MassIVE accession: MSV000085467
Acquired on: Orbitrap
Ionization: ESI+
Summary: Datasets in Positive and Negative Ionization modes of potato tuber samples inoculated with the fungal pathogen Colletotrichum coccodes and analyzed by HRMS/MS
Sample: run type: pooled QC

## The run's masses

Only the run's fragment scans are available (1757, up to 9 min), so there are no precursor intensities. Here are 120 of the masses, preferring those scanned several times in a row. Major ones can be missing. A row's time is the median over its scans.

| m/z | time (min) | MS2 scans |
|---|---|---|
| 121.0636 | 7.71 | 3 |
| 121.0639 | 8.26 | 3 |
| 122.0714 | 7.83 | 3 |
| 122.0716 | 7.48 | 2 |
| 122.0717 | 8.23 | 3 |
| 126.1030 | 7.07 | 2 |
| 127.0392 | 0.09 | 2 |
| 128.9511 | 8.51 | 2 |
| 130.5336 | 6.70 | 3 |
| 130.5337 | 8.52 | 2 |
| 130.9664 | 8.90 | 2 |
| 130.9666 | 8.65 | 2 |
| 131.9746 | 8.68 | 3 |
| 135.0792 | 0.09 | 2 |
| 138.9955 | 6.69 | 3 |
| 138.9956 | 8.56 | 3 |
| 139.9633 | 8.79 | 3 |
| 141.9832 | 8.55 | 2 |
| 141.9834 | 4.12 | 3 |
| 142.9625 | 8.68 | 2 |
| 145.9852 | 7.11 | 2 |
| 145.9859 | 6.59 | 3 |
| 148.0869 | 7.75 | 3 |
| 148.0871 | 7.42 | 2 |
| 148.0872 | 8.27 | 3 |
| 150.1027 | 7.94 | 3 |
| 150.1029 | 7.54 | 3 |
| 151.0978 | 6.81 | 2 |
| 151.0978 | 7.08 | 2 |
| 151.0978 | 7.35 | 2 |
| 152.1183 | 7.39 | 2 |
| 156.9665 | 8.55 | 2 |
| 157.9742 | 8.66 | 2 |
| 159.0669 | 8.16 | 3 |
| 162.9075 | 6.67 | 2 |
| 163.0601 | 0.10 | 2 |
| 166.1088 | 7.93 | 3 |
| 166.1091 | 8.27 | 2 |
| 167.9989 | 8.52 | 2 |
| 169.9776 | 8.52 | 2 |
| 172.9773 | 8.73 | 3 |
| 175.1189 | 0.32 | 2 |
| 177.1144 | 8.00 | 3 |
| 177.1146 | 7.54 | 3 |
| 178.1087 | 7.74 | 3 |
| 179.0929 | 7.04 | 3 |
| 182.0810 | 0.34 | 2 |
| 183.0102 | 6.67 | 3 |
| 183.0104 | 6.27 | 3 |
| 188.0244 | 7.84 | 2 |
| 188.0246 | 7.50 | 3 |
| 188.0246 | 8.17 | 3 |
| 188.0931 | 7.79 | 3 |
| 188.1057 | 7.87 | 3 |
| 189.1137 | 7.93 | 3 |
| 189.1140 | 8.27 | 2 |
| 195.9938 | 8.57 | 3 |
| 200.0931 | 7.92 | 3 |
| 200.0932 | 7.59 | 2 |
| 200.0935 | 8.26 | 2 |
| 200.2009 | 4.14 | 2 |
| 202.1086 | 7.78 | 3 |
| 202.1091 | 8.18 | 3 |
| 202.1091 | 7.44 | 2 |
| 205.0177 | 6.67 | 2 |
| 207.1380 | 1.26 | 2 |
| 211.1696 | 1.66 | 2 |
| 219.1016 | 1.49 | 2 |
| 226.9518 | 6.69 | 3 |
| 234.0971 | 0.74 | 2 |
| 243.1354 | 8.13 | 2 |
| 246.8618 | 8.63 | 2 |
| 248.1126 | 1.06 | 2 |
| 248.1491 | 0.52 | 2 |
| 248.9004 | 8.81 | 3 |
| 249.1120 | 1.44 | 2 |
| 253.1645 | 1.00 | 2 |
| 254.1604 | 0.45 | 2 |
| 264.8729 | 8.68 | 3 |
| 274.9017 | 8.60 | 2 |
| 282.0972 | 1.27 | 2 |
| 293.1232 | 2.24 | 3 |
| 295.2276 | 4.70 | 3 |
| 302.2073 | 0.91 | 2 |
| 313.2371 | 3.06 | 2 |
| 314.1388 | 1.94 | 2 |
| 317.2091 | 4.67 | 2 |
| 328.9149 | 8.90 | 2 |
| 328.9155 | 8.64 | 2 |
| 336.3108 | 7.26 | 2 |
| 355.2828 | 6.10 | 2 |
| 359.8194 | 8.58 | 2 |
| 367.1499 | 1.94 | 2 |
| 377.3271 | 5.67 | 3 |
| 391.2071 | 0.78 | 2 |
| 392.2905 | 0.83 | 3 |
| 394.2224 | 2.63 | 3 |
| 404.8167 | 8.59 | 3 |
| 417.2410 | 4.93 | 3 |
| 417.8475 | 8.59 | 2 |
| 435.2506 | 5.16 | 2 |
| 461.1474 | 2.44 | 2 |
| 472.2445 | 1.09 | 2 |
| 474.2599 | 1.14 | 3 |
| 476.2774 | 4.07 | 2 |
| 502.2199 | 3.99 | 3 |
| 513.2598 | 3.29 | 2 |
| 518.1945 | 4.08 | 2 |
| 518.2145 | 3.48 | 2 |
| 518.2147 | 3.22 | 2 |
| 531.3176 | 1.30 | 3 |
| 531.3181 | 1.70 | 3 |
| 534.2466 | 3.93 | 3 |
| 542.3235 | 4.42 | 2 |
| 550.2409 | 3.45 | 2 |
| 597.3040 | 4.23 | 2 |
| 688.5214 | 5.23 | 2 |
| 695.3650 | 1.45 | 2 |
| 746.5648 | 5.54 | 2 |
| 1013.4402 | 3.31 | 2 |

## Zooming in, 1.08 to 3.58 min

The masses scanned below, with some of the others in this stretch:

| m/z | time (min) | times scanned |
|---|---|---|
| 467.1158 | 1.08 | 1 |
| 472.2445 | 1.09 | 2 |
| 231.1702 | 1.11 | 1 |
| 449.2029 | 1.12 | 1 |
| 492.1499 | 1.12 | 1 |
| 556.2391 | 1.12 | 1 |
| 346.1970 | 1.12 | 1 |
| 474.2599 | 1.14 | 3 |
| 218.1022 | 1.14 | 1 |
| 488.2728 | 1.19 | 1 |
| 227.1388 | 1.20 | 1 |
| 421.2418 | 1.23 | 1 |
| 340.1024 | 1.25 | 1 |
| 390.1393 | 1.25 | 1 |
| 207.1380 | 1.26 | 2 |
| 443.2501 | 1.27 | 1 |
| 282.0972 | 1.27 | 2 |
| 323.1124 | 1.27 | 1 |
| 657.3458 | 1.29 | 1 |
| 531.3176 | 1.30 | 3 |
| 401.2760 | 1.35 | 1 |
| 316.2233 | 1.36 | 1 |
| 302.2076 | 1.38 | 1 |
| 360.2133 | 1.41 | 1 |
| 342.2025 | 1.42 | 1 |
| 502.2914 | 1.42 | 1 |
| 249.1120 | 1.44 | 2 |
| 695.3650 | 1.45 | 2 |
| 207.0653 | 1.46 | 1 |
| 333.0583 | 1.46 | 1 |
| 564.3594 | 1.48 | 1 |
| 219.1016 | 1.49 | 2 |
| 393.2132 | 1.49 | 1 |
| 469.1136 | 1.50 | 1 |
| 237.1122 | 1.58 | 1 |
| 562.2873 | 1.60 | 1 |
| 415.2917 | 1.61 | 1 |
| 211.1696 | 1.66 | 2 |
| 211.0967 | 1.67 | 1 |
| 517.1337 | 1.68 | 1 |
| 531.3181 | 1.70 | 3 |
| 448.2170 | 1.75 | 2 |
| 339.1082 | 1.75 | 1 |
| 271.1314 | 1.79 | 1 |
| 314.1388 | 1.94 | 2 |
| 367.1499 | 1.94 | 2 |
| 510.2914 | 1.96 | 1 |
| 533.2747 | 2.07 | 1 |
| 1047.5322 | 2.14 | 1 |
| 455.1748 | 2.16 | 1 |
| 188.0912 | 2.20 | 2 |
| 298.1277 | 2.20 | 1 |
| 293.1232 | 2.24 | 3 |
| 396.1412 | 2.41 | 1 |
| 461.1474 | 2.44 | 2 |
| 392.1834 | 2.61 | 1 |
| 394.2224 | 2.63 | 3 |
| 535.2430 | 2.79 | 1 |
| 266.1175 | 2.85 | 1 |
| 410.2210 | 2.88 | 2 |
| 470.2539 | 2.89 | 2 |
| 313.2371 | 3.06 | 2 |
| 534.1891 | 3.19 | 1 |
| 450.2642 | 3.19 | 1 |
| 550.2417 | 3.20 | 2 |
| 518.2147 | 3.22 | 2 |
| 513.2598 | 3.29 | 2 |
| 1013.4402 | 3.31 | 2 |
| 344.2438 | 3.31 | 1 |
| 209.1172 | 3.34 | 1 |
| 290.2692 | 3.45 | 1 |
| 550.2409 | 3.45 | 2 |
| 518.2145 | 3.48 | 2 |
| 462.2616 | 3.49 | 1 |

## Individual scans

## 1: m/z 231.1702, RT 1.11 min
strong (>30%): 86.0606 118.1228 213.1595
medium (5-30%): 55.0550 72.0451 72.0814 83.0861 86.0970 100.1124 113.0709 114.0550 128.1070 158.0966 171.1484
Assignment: Likely formula C11H22N2O3 ([M+H]+, ion C11H23N2O3+).
Candidates for C11H22N2O3 [M+H]+, with the chance of each: 2-acetamido-N-(1-hydroxy-4-methylpentan-2-yl)propanamide, CC(=O)NC(C)C(=O)NC(CO)CC(C)C: 0.06; 2-acetamido-N-(1-hydroxy-4-methylpentan-3-yl)propanamide, CC(=O)NC(C)C(=O)NC(CCO)C(C)C: 0.05; not listed: 0.89
Annotated peaks: 55.0550 C4H7+ (C7H16N2O3 lost); 72.0451 C3H6NO+ (C8H17NO2 lost); 72.0814 C4H10N+ (C7H13NO3 lost); 83.0861 C6H11+ (C5H12N2O3 lost); 86.0606 C4H8NO+ (C7H15NO2 lost); 86.0970 C5H12N+ (C6H11NO3 lost); 100.1124 C6H14N+ (C5H9NO3 lost); 113.0709 C5H9N2O+ (C6H14O2 lost); 114.0550 C5H8NO2+ (C6H15NO lost); 118.1228 C6H16NO+ (C5H7NO2 lost); 128.1070 C7H14NO+ (C4H9NO2 lost); 171.1484 C9H19N2O+ (C2H4O2 lost); 213.1595 C11H21N2O2+ (H2O lost)

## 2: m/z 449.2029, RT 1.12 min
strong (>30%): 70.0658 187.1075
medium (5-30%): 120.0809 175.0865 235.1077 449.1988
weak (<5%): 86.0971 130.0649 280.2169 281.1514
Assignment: Likely formula C21H28N4O7 ([M+H]+, ion C21H29N4O7+).
Candidates for C21H28N4O7 [M+H]+, with the chance of each: CC(NC(=O)C1CCCN1C(=O)C(Cc1ccccc1)NC(=O)C(N)CC(=O)O)C(=O)O (in silico): 0.23; not listed: 0.77
Annotated peaks: 70.0658 C4H8N+; 120.0809 C8H10N+; 175.0865 C10H11N2O+; 187.1075 C8H15N2O3+; 235.1077 C12H15N2O3+; 449.1988 precursor

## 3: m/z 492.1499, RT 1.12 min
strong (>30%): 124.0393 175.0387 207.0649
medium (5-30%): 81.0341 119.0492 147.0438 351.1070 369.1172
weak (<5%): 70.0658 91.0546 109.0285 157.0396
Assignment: Ion formula C23H26NO11+; adduct and structure open.
Annotated peaks: 81.0341 C5H5O+; 119.0492 C8H7O+; 124.0393 C6H6NO2+; 147.0438 C9H7O2+; 175.0387 C10H7O3+; 207.0649 C11H11O4+; 351.1070 C17H19O8+ (C6H7NO3 lost); 369.1172 C17H21O9+ (C6H5NO2 lost)

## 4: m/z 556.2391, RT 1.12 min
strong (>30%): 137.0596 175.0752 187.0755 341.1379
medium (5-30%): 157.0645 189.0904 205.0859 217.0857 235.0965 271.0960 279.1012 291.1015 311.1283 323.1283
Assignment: Ion formula C26H38NO12+; adduct and structure open.
Annotated peaks: 137.0596 C8H9O2+; 157.0645 C11H9O+; 175.0752 C11H11O2+; 187.0755 C12H11O2+; 189.0904 C12H13O2+; 205.0859 C12H13O3+; 217.0857 C13H13O3+; 235.0965 C13H15O4+; 271.0960 C16H15O4+; 279.1012 C18H15O3+; 291.1015 C19H15O3+

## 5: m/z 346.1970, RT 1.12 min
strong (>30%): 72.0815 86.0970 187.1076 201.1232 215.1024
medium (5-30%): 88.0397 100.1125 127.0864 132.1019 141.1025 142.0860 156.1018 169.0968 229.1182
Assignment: Likely formula C15H27N3O6 ([M+H]+, ion C15H28N3O6+). Class: Polypeptides.
Candidates for C15H27N3O6 [M+H]+, with the chance of each: Val-Asp-Ile, CCC(C)C(NC(=O)C(CC(=O)O)NC(=O)C(N)C(C)C)C(=O)O: 0.09; Val-Asp-Leu, CC(C)CC(NC(=O)C(CC(=O)O)NC(=O)C(N)C(C)C)C(=O)O: 0.07; not listed: 0.84
Annotated peaks: 72.0815 C4H10N+; 86.0970 C5H12N+; 88.0397 C3H6NO2+; 100.1125 C6H14N+; 127.0864 C6H11N2O+; 132.1019 C6H14NO2+; 141.1025 C7H13N2O+; 142.0860 C7H12NO2+; 156.1018 C8H14NO2+ (C7H14N2O4 lost); 169.0968 C8H13N2O2+ (C7H15NO4 lost); 187.1076 C8H15N2O3+ (C7H13NO3 lost); 201.1232 C9H17N2O3+ (C6H11NO3 lost); 215.1024 C9H15N2O4+ (C6H13NO2 lost); 229.1182 C10H17N2O4+ (C5H11NO2 lost)

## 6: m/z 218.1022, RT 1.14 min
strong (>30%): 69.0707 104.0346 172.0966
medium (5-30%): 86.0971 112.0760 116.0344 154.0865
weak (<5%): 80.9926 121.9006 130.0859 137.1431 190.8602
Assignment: Likely formula C9H15NO5 ([M+H]+, ion C9H16NO5+).
Candidates for C9H15NO5 [M+H]+, with the chance of each: 2-[(2-carboxyacetyl)amino]-3-methylpentanoic acid, CCC(C)C(NC(=O)CC(=O)O)C(=O)O (in silico): 0.19; not listed: 0.81
Annotated peaks: 69.0707 C5H9+ (C4H7NO5 lost); 86.0971 C5H12N+ (C4H4O5 lost); 104.0346 C3H6NO3+ (C6H10O2 lost); 112.0760 C6H10NO+ (C3H6O4 lost); 116.0344 C4H6NO3+ (C5H10O2 lost); 130.0859 C6H12NO2+ (C3H4O3 lost); 154.0865 C8H12NO2+ (CH2O2 + H2O lost); 172.0966 C8H14NO3+ (CH2O2 lost)

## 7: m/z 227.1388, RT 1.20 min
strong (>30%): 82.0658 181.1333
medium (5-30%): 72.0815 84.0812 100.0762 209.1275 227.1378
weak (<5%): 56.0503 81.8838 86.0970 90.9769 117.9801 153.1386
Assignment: Likely formula C11H18N2O3 ([M+H]+, ion C11H19N2O3+).
Candidates for C11H18N2O3 [M+H]+, with the chance of each: CC(C)C(NC(=O)C1CCC=CN1)C(=O)O (in silico): 0.09; CC(C)C1NC(=O)C2CCCC(O)N2C1=O (in silico): 0.03; not listed: 0.88
Annotated peaks: 56.0503 C3H6N+ (C8H13NO3 lost); 72.0815 C4H10N+ (C7H9NO3 lost); 82.0658 C5H8N+ (C6H11NO3 lost); 84.0812 C5H10N+ (C6H9NO3 lost); 100.0762 C5H10NO+ (C6H9NO2 lost); 153.1386 C9H17N2+ (C2H2O3 lost); 181.1333 C10H17N2O+ (CH2O2 lost); 227.1378 precursor

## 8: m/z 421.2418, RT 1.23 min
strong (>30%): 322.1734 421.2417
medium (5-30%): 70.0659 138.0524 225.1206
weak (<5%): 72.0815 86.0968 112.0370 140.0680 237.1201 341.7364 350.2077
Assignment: Likely formula C19H34N4O5 ([M+Na]+, ion C19H34N4NaO5+).
Candidates for C19H34N4O5 [M+Na]+, with the chance of each: CCC(C)C(NC(=O)C(C)N)C(=O)N1CCCC1C(=O)NC(C(=O)O)C(C)C (in silico): 0.06; CCC(C)C(N)C(=O)NC(C)C(=O)N1CCCC1C(=O)NC(C(=O)O)C(C)C (in silico): 0.05; CC(C)CC(N)C(=O)NC(C)C(=O)N1CCCC1C(=O)NC(C(=O)O)C(C)C (in silico): 0.03; not listed: 0.86
Annotated peaks: 70.0659 C4H8N+; 86.0968 C5H12N+; 138.0524 C5H9NNaO2+; 237.1201 C7H17N4O5+ (C12H17Na lost); 322.1734 C14H25N3NaO4+ (C5H9NO lost); 421.2417 precursor

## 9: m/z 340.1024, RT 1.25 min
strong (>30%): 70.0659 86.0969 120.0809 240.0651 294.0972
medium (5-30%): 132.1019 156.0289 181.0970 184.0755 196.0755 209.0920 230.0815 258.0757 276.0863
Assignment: Likely formula C15H17NO8 ([M+H]+, ion C15H18NO8+).
Candidates for C15H17NO8 [M+H]+, with the chance of each: O=C(O)CC(O)(CC(=O)O)C(=O)NC(Cc1ccccc1)C(=O)O: 0.19; O=C(O)CC(O)(CC(=O)NC(Cc1ccccc1)C(=O)O)C(=O)O: 0.15; not listed: 0.66
Annotated peaks: 70.0659 C4H8N+; 86.0969 C5H12N+; 120.0809 C8H10N+; 156.0289 C6H6NO4+ (C9H12O4 lost); 184.0755 C12H10NO+ (C3H8O7 lost); 196.0755 C13H10NO+; 230.0815 C13H12NO3+ (C2H6O5 lost); 240.0651 C14H10NO3+; 258.0757 C14H12NO4+; 276.0863 C14H14NO5+ (CH2O2 + H2O lost); 294.0972 C14H16NO6+ (CH2O2 lost)

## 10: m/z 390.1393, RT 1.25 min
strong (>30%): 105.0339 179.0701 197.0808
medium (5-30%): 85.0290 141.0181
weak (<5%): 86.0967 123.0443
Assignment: Likely formula C16H20O10 ([M+NH4]+, ion C16H24NO10+).
Annotated peaks: 85.0290 C4H5O2+; 105.0339 C7H5O+; 141.0181 C6H5O4+; 179.0701 C10H11O3+; 197.0808 C10H13O4+ (C6H11NO6 lost)

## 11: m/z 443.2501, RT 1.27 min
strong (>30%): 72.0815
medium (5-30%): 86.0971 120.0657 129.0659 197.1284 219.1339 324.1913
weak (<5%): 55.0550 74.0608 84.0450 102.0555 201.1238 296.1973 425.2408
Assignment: Likely formula C20H34N4O7 ([M+H]+, ion C20H35N4O7+).
Candidates, with the chance of each: CCC(C)C(NC(=O)C1CCC(=O)N1)C(=O)NC(C(=O)NC(C(=O)O)C(C)O)C(C)C as [M+H]+ (in silico): 0.17; CCC(C)C(NC(=O)C(N)CCC(=O)O)C(=O)NC(C(=O)NC(C(=O)O)C(C)O)C(C)C as [M+H-H2O]+ (in silico): 0.03; not listed: 0.80
Annotated peaks: 72.0815 C4H10N+; 74.0608 C3H8NO+; 86.0971 C5H12N+; 120.0657 C4H10NO3+; 129.0659 C5H9N2O2+; 197.1284 C10H17N2O2+; 219.1339 C9H19N2O4+; 296.1973 C15H26N3O3+ (C5H9NO4 lost); 324.1913 C16H26N3O4+ (C4H9NO3 lost)

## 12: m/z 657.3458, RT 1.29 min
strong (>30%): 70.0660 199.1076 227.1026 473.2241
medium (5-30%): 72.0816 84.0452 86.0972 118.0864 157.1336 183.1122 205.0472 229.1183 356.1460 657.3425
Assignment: [M+H]+ of C29H48N6O11; a weak lead is CC(C)CC(NC(=O)C(C)N)C(=O)N1CCCC1C(=O)NC(CCC(=O)O)C(=O)NC(CCC(=O)O)C(=O)NC(C(=O)O)C(C)C or something close to it.
Annotated peaks: 70.0660 C4H8N+; 72.0816 C4H10N+; 84.0452 C4H6NO+; 86.0972 C5H12N+; 118.0864 C5H12NO2+; 157.1336 C8H17N2O+; 183.1122 C9H15N2O2+; 199.1076 C9H15N2O3+; 205.0472 C7H5N6O2+; 227.1026 C10H15N2O4+; 229.1183 C10H17N2O4+; 356.1460 C15H22N3O7+; 473.2241 C20H33N4O9+ (C9H16N2O2 lost); 657.3425 precursor

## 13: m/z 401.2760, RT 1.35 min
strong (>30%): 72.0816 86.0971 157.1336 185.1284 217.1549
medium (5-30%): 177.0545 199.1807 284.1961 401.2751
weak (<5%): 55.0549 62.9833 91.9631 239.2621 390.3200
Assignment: Likely formula C19H36N4O5 ([M+H]+, ion C19H37N4O5+).
Candidates for C19H36N4O5 [M+H]+, with the chance of each: CCC(C)C(NC(=O)C(C)N)C(=O)NC(C(=O)NC(C(=O)O)C(C)C)C(C)C: 0.29; CC(C)CC(NC(=O)C(C)N)C(=O)NC(C(=O)NC(C(=O)O)C(C)C)C(C)C (in silico): 0.03; not listed: 0.68
Annotated peaks: 72.0816 C4H10N+; 86.0971 C5H12N+; 157.1336 C8H17N2O+; 177.0545 C10H9O3+; 185.1284 C9H17N2O2+; 199.1807 C11H23N2O+; 217.1549 C10H21N2O3+ (C9H16N2O2 lost); 284.1961 C14H26N3O3+ (C5H11NO2 lost); 401.2751 precursor

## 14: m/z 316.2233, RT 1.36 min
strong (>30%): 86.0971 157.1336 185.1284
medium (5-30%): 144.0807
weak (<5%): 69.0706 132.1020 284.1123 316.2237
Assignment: Likely formula C15H29N3O4 ([M+H]+, ion C15H30N3O4+).
Candidates for C15H29N3O4 [M+H]+, with the chance of each: Ala-Ile-Ile, CCC(C)C(NC(=O)C(NC(=O)C(C)N)C(C)CC)C(=O)O: 0.08; Ala-Ile-Leu, CCC(C)C(NC(=O)C(C)N)C(=O)NC(CC(C)C)C(=O)O: 0.06; Ala-Leu-Ile, CCC(C)C(NC(=O)C(CC(C)C)NC(=O)C(C)N)C(=O)O: 0.05; Ala-Leu-Leu, CC(C)CC(NC(=O)C(CC(C)C)NC(=O)C(C)N)C(=O)O: 0.03; not listed: 0.78
Annotated peaks: 86.0971 C5H12N+; 132.1020 C6H14NO2+ (C9H16N2O2 lost); 144.0807 C10H10N+; 157.1336 C8H17N2O+ (C7H13NO3 lost); 185.1284 C9H17N2O2+ (C6H13NO2 lost); 316.2237 precursor

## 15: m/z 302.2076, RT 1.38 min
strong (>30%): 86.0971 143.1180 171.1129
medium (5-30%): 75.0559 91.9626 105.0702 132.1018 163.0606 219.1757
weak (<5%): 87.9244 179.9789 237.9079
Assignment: Likely formula C14H27N3O4 ([M+H]+, ion C14H28N3O4+).
Candidates for C14H27N3O4 [M+H]+, with the chance of each: Gly-Ile-Ile, CCC(C)C(NC(=O)C(NC(=O)CN)C(C)CC)C(=O)O: 0.17; Gly-Leu-Ile, CCC(C)C(NC(=O)C(CC(C)C)NC(=O)CN)C(=O)O: 0.05; Gly-Ile-Leu, CCC(C)C(NC(=O)CN)C(=O)NC(CC(C)C)C(=O)O: 0.04; not listed: 0.74
Annotated peaks: 75.0559 C2H7N2O+; 86.0971 C5H12N+; 105.0702 C8H9+; 132.1018 C6H14NO2+ (C8H14N2O2 lost); 143.1180 C7H15N2O+ (C7H13NO3 lost); 171.1129 C8H15N2O2+ (C6H13NO2 lost)

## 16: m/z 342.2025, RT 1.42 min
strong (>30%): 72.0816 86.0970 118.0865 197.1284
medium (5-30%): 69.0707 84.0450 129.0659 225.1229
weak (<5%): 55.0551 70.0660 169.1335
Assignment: Ion formula C16H28N3O5+; adduct and structure open.
Candidates, with the chance of each: Glu-Ile-Val, CCC(C)C(NC(=O)C(N)CCC(=O)O)C(=O)NC(C(=O)O)C(C)C as [M+H-H2O]+: 0.11; CCC(C)C(NC(=O)C1CCC(=O)N1)C(=O)NC(C(=O)O)C(C)C as [M+H]+ (in silico): 0.09; not listed: 0.80
Annotated peaks: 69.0707 C5H9+; 72.0816 C4H10N+; 84.0450 C4H6NO+; 86.0970 C5H12N+; 118.0865 C5H12NO2+; 129.0659 C5H9N2O2+; 197.1284 C10H17N2O2+ (C6H11NO3 lost); 225.1229 C11H17N2O3+ (C5H11NO2 lost)

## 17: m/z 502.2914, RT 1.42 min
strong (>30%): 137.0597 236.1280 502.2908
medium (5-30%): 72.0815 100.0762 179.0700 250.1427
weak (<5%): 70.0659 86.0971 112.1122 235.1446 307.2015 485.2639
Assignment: Likely formula C27H39N3O6 ([M+H]+, ion C27H40N3O6+).
Candidates for C27H39N3O6 [M+H]+, with the chance of each: COc1cc(CCC(=O)NCCCCNCCCNC(=O)CCc2ccc(O)c(OC)c2)ccc1O (in silico): 0.16; COc1ccc(CCC(=O)NCCCCNCCCNC(=O)CCc2ccc(OC)c(O)c2)cc1O (in silico): 0.03; not listed: 0.81
Annotated peaks: 72.0815 C4H10N+; 100.0762 C5H10NO+; 137.0597 C8H9O2+; 179.0700 C10H11O3+; 236.1280 C13H18NO3+; 502.2908 precursor

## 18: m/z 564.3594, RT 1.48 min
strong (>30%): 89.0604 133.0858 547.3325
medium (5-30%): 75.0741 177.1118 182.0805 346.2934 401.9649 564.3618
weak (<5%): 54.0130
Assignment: dodecaethylene glycol, OCCOCCOCCOCCOCCOCCOCCOCCOCCOCCOCCOCCO; C24H50O13, [M+NH4]+. No standard was run. Class: Organooxygen compounds.
Candidates for C24H50O13 [M+NH4]+, with the chance of each: dodecaethylene glycol, OCCOCCOCCOCCOCCOCCOCCOCCOCCOCCOCCOCCO: 0.94; not listed: 0.06
Annotated peaks: 89.0604 C4H9O2+ (*CCOCCO); 133.0858 C6H13O3+ (*CCOCCOCCO); 177.1118 C8H17O4+ (*CCOCCOCCOCCO); 182.0805 C9H12NO3+; 547.3325 C24H51O13+ (NH3 lost); 564.3618 precursor

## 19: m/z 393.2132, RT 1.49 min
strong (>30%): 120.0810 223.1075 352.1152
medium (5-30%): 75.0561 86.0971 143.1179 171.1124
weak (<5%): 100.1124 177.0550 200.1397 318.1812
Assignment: Likely formula C19H28N4O5 ([M+H]+, ion C19H29N4O5+). Class: Polypeptides.
Annotated peaks: 75.0561 C2H7N2O+; 86.0971 C5H12N+; 120.0810 C8H10N+; 143.1179 C7H15N2O+; 171.1124 C8H15N2O2+; 223.1075 C11H15N2O3+ (C8H14N2O2 lost)

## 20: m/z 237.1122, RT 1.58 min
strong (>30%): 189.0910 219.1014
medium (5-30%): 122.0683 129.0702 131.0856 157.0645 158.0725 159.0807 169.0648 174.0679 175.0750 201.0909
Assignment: Likely formula C13H16O4 ([M+H]+, ion C13H17O4+).
Candidates for C13H16O4 [M+H]+, with the chance of each: COc1cc(C2OCC3COCC32)ccc1O: 0.34; COc1cc(C23COCC2COC3)ccc1O: 0.14; not listed: 0.52
Annotated peaks: 129.0702 C10H9+ (C3H8O4 lost); 131.0856 C10H11+ (C3H6O4 lost); 157.0645 C11H9O+; 159.0807 C11H11O+ (C2H6O3 lost); 169.0648 C12H9O+; 174.0679 C11H10O2+•; 175.0750 C11H11O2+ (C2H6O2 lost); 189.0910 C12H13O2+ (CH4O2 lost); 201.0909 C13H13O2+ (2 H2O lost); 219.1014 C13H15O3+ (H2O lost)

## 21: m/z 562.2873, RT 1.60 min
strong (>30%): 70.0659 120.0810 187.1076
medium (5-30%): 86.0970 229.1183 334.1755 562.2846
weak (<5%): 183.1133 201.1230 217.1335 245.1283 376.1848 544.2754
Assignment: Likely formula C27H39N5O8 ([M+H]+, ion C27H40N5O8+). Class: Polypeptides.
Annotated peaks: 70.0659 C4H8N+; 86.0970 C5H12N+; 120.0810 C8H10N+; 187.1076 C8H15N2O3+; 201.1230 C9H17N2O3+; 229.1183 C10H17N2O4+; 334.1755 C17H24N3O4+; 562.2846 precursor

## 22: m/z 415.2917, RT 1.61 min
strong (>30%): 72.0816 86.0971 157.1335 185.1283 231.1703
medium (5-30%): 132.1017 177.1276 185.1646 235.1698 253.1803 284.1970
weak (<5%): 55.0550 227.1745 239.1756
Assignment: Likely formula C20H38N4O5 ([M+H]+, ion C20H39N4O5+).
Candidates for C20H38N4O5 [M+H]+, with the chance of each: CCC(C)C(NC(=O)C(NC(=O)C(NC(=O)C(C)N)C(C)CC)C(C)C)C(=O)O (in silico): 0.07; CCC(C)C(NC(=O)C(C)N)C(=O)NC(C(=O)NC(CC(C)C)C(=O)O)C(C)C (in silico): 0.03; not listed: 0.90
Annotated peaks: 72.0816 C4H10N+; 86.0971 C5H12N+; 132.1017 C6H14NO2+; 157.1335 C8H17N2O+; 177.1276 C12H17O+; 185.1283 C9H17N2O2+; 185.1646 C10H21N2O+; 231.1703 C11H23N2O3+ (C9H16N2O2 lost); 235.1698 C15H23O2+ (C5H16N4O3 lost); 253.1803 C15H25O3+ (C5H14N4O2 lost); 284.1970 C14H26N3O3+ (C6H13NO2 lost)

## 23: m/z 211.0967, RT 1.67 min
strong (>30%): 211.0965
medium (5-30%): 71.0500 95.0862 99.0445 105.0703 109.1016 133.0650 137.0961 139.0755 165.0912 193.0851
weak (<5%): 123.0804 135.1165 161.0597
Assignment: C11H15O4+ fits the precursor's mass; [M+H]+ of C11H14O4. Structure not assigned.
Annotated peaks: 71.0500 C4H7O+ (C7H8O3 lost); 95.0862 C7H11+ (C4H4O4 lost); 99.0445 C5H7O2+ (C6H8O2 lost); 105.0703 C8H9+ (C3H6O4 lost); 109.1016 C8H13+ (C3H2O4 lost); 123.0804 C8H11O+ (C3H4O3 lost); 133.0650 C9H9O+ (C2H6O3 lost); 137.0961 C9H13O+ (C2H2O3 lost); 139.0755 C8H11O2+ (C3H4O2 lost); 161.0597 C10H9O2+; 165.0912 C10H13O2+ (CH2O2 lost); 211.0965 precursor

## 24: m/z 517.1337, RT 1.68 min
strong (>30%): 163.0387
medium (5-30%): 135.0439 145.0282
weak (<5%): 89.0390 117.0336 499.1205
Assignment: Isochlorogenic acid A, O=C(C=Cc1ccc(O)c(O)c1)OC1CC(O)(C(=O)O)CC(OC(=O)C=Cc2ccc(O)c(O)c2)C1O or a close isomer (C25H24O12, [M+H]+). Class: Organooxygen compounds.
Candidates for C25H24O12 [M+H]+, with the chance of each: Isochlorogenic acid A, O=C(C=Cc1ccc(O)c(O)c1)OC1CC(O)(C(=O)O)CC(OC(=O)C=Cc2ccc(O)c(O)c2)C1O: 0.42; 3,4-di-O-caffeoylquinic acid, O=C(C=Cc1ccc(O)c(O)c1)OC1CC(O)(C(=O)O)CC(O)C1OC(=O)C=Cc1ccc(O)c(O)c1: 0.17; Cynarin, O=C(C=Cc1ccc(O)c(O)c1)OC1CC(OC(=O)C=Cc2ccc(O)c(O)c2)(C(=O)O)CC(O)C1O: 0.13; 1,4-Dicaffeoylquinic acid, O=C(C=Cc1ccc(O)c(O)c1)OC1C(O)CC(OC(=O)C=Cc2ccc(O)c(O)c2)(C(=O)O)CC1O: 0.06; not listed: 0.22
Annotated peaks: 135.0439 C8H7O2+; 145.0282 C9H5O2+; 163.0387 C9H7O3+

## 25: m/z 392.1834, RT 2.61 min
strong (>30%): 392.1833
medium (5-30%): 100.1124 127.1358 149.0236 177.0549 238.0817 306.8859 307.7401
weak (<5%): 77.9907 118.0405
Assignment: Best ion formula, uncertain: C22H27NNaO4+.
Annotated peaks: 100.1124 C6H14N+; 118.0405 C8H6O+•; 149.0236 C8H5O3+; 177.0549 C10H9O3+; 392.1833 precursor

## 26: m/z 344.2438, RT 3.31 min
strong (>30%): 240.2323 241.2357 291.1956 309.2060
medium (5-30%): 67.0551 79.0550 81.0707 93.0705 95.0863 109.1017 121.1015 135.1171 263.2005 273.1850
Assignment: Ion formula C18H34NO5+; adduct and structure open.
Annotated peaks: 67.0551 C5H7+; 79.0550 C6H7+; 81.0707 C6H9+; 93.0705 C7H9+; 95.0863 C7H11+; 109.1017 C8H13+; 121.1015 C9H13+; 135.1171 C10H15+; 240.2323 C15H30NO+ (C3H4O4 lost); 263.2005 C17H27O2+; 273.1850 C18H25O2+; 291.1956 C18H27O3+ (2 H2O + NH3 lost); 309.2060 C18H29O4+ (H2O + NH3 lost)

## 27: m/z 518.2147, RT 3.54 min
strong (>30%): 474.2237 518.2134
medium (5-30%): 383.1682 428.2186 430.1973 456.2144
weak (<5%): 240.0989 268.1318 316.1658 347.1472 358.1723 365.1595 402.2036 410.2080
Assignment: Likely formula C28H33NO7 ([M+Na]+, ion C28H33NNaO7+).
Annotated peaks: 240.0989 C13H15NNaO2+; 365.1595 C19H25O7+ (C9H8NNa lost); 410.2080 C26H29NNaO2+ (C2H4O5 lost); 428.2186 C26H31NNaO3+ (C2H2O4 lost); 456.2144 C27H31NNaO4+ (CH2O3 lost); 474.2237 C27H33NNaO5+ (CO2 lost); 518.2134 precursor

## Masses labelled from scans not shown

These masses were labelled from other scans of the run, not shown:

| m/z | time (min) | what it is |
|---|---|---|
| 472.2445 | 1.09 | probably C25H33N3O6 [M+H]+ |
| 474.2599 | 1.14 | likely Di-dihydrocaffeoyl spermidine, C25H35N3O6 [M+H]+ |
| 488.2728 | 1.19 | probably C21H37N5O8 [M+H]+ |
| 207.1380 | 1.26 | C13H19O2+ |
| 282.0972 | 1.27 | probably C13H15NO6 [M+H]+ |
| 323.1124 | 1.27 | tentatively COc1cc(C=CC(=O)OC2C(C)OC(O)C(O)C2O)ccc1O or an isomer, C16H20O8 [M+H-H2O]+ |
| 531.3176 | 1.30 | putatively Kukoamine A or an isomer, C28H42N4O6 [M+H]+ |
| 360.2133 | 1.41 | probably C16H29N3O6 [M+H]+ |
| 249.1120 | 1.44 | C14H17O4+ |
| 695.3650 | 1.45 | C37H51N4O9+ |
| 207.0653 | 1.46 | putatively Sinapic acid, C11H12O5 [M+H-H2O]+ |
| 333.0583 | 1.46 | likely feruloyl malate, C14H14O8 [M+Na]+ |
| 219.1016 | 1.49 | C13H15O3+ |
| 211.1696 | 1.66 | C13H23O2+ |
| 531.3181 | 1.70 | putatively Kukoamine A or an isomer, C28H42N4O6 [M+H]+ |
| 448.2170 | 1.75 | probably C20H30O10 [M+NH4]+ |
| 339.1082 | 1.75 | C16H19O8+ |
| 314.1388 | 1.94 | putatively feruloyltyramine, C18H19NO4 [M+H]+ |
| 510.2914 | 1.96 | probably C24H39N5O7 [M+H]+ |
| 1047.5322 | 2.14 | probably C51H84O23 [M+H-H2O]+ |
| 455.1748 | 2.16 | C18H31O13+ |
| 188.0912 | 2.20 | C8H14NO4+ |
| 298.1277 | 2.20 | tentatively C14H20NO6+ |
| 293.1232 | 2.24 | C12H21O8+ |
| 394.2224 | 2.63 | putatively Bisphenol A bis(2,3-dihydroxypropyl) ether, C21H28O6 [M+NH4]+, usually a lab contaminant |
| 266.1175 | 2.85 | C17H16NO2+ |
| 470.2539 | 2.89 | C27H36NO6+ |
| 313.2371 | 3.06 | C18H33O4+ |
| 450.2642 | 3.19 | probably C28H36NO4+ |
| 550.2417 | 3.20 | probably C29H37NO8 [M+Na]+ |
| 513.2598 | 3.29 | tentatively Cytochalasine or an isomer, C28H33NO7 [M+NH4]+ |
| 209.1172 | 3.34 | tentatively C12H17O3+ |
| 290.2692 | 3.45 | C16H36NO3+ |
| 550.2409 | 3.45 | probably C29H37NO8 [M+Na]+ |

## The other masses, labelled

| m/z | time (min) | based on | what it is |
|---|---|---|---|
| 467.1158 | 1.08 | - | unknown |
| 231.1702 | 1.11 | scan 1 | probably C11H22N2O3 [M+H]+ |
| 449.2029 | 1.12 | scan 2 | probably C21H28N4O7 [M+H]+ |
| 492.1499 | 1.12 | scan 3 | C23H26NO11+ |
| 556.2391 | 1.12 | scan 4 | C26H38NO12+ |
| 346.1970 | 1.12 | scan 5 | probably C15H27N3O6 [M+H]+ |
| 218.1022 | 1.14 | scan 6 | probably C9H15NO5 [M+H]+ |
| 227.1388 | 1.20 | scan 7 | probably C11H18N2O3 [M+H]+ |
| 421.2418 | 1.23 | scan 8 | probably C19H34N4O5 [M+Na]+ |
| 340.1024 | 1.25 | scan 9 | probably C15H17NO8 [M+H]+ |
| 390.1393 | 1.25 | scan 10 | probably C16H20O10 [M+NH4]+ |
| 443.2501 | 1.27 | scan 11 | probably C20H34N4O7 [M+H]+ |
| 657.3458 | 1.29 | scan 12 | tentatively CC(C)CC(NC(=O)C(C)N)C(=O)N1CCCC1C(=O)NC(CCC(=O)O)C(=O)NC(CCC(=O)O)C(=O)NC(C(=O)O)C(C)C or an isomer, C29H48N6O11 [M+H]+ |
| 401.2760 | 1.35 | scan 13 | probably C19H36N4O5 [M+H]+ |
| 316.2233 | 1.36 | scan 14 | probably C15H29N3O4 [M+H]+ |
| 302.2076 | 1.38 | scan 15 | probably C14H27N3O4 [M+H]+ |
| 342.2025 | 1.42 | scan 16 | C16H28N3O5+ |
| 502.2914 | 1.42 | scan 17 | probably C27H39N3O6 [M+H]+ |
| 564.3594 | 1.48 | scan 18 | dodecaethylene glycol, C24H50O13 [M+NH4]+, usually a lab contaminant |
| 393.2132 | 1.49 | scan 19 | probably C19H28N4O5 [M+H]+ |
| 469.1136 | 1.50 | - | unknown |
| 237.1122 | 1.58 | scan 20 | probably C13H16O4 [M+H]+ |
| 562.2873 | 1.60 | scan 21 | probably C27H39N5O8 [M+H]+ |
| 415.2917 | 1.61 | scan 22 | probably C20H38N4O5 [M+H]+ |
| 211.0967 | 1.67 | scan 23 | probably C11H14O4 [M+H]+ |
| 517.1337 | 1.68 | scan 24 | Isochlorogenic acid A or an isomer, C25H24O12 [M+H]+ |
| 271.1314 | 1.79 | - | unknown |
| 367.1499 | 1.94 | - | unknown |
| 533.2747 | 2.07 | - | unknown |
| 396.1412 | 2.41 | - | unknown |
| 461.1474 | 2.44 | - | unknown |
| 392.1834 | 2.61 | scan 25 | tentatively C22H27NNaO4+ |
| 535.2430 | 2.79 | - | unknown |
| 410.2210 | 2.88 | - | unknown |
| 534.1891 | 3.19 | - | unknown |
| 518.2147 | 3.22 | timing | probably [M+Na]+ of the molecule that gives 513.2598 (tentatively Cytochalasine or an isomer) |
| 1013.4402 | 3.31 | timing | probably [2M+Na]+ of the molecule that gives 513.2598 (tentatively Cytochalasine or an isomer) |
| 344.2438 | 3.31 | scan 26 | C18H34NO5+ |
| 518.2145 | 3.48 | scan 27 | probably C28H33NO7 [M+Na]+ |
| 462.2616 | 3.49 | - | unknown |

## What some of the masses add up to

- At 3.29 min, 3 masses probably come from one molecule, tentatively Cytochalasine or an isomer (C28H33NO7): 513.2598 [M+NH4]+, 518.2147 [M+Na]+ and 1013.4402 [2M+Na]+.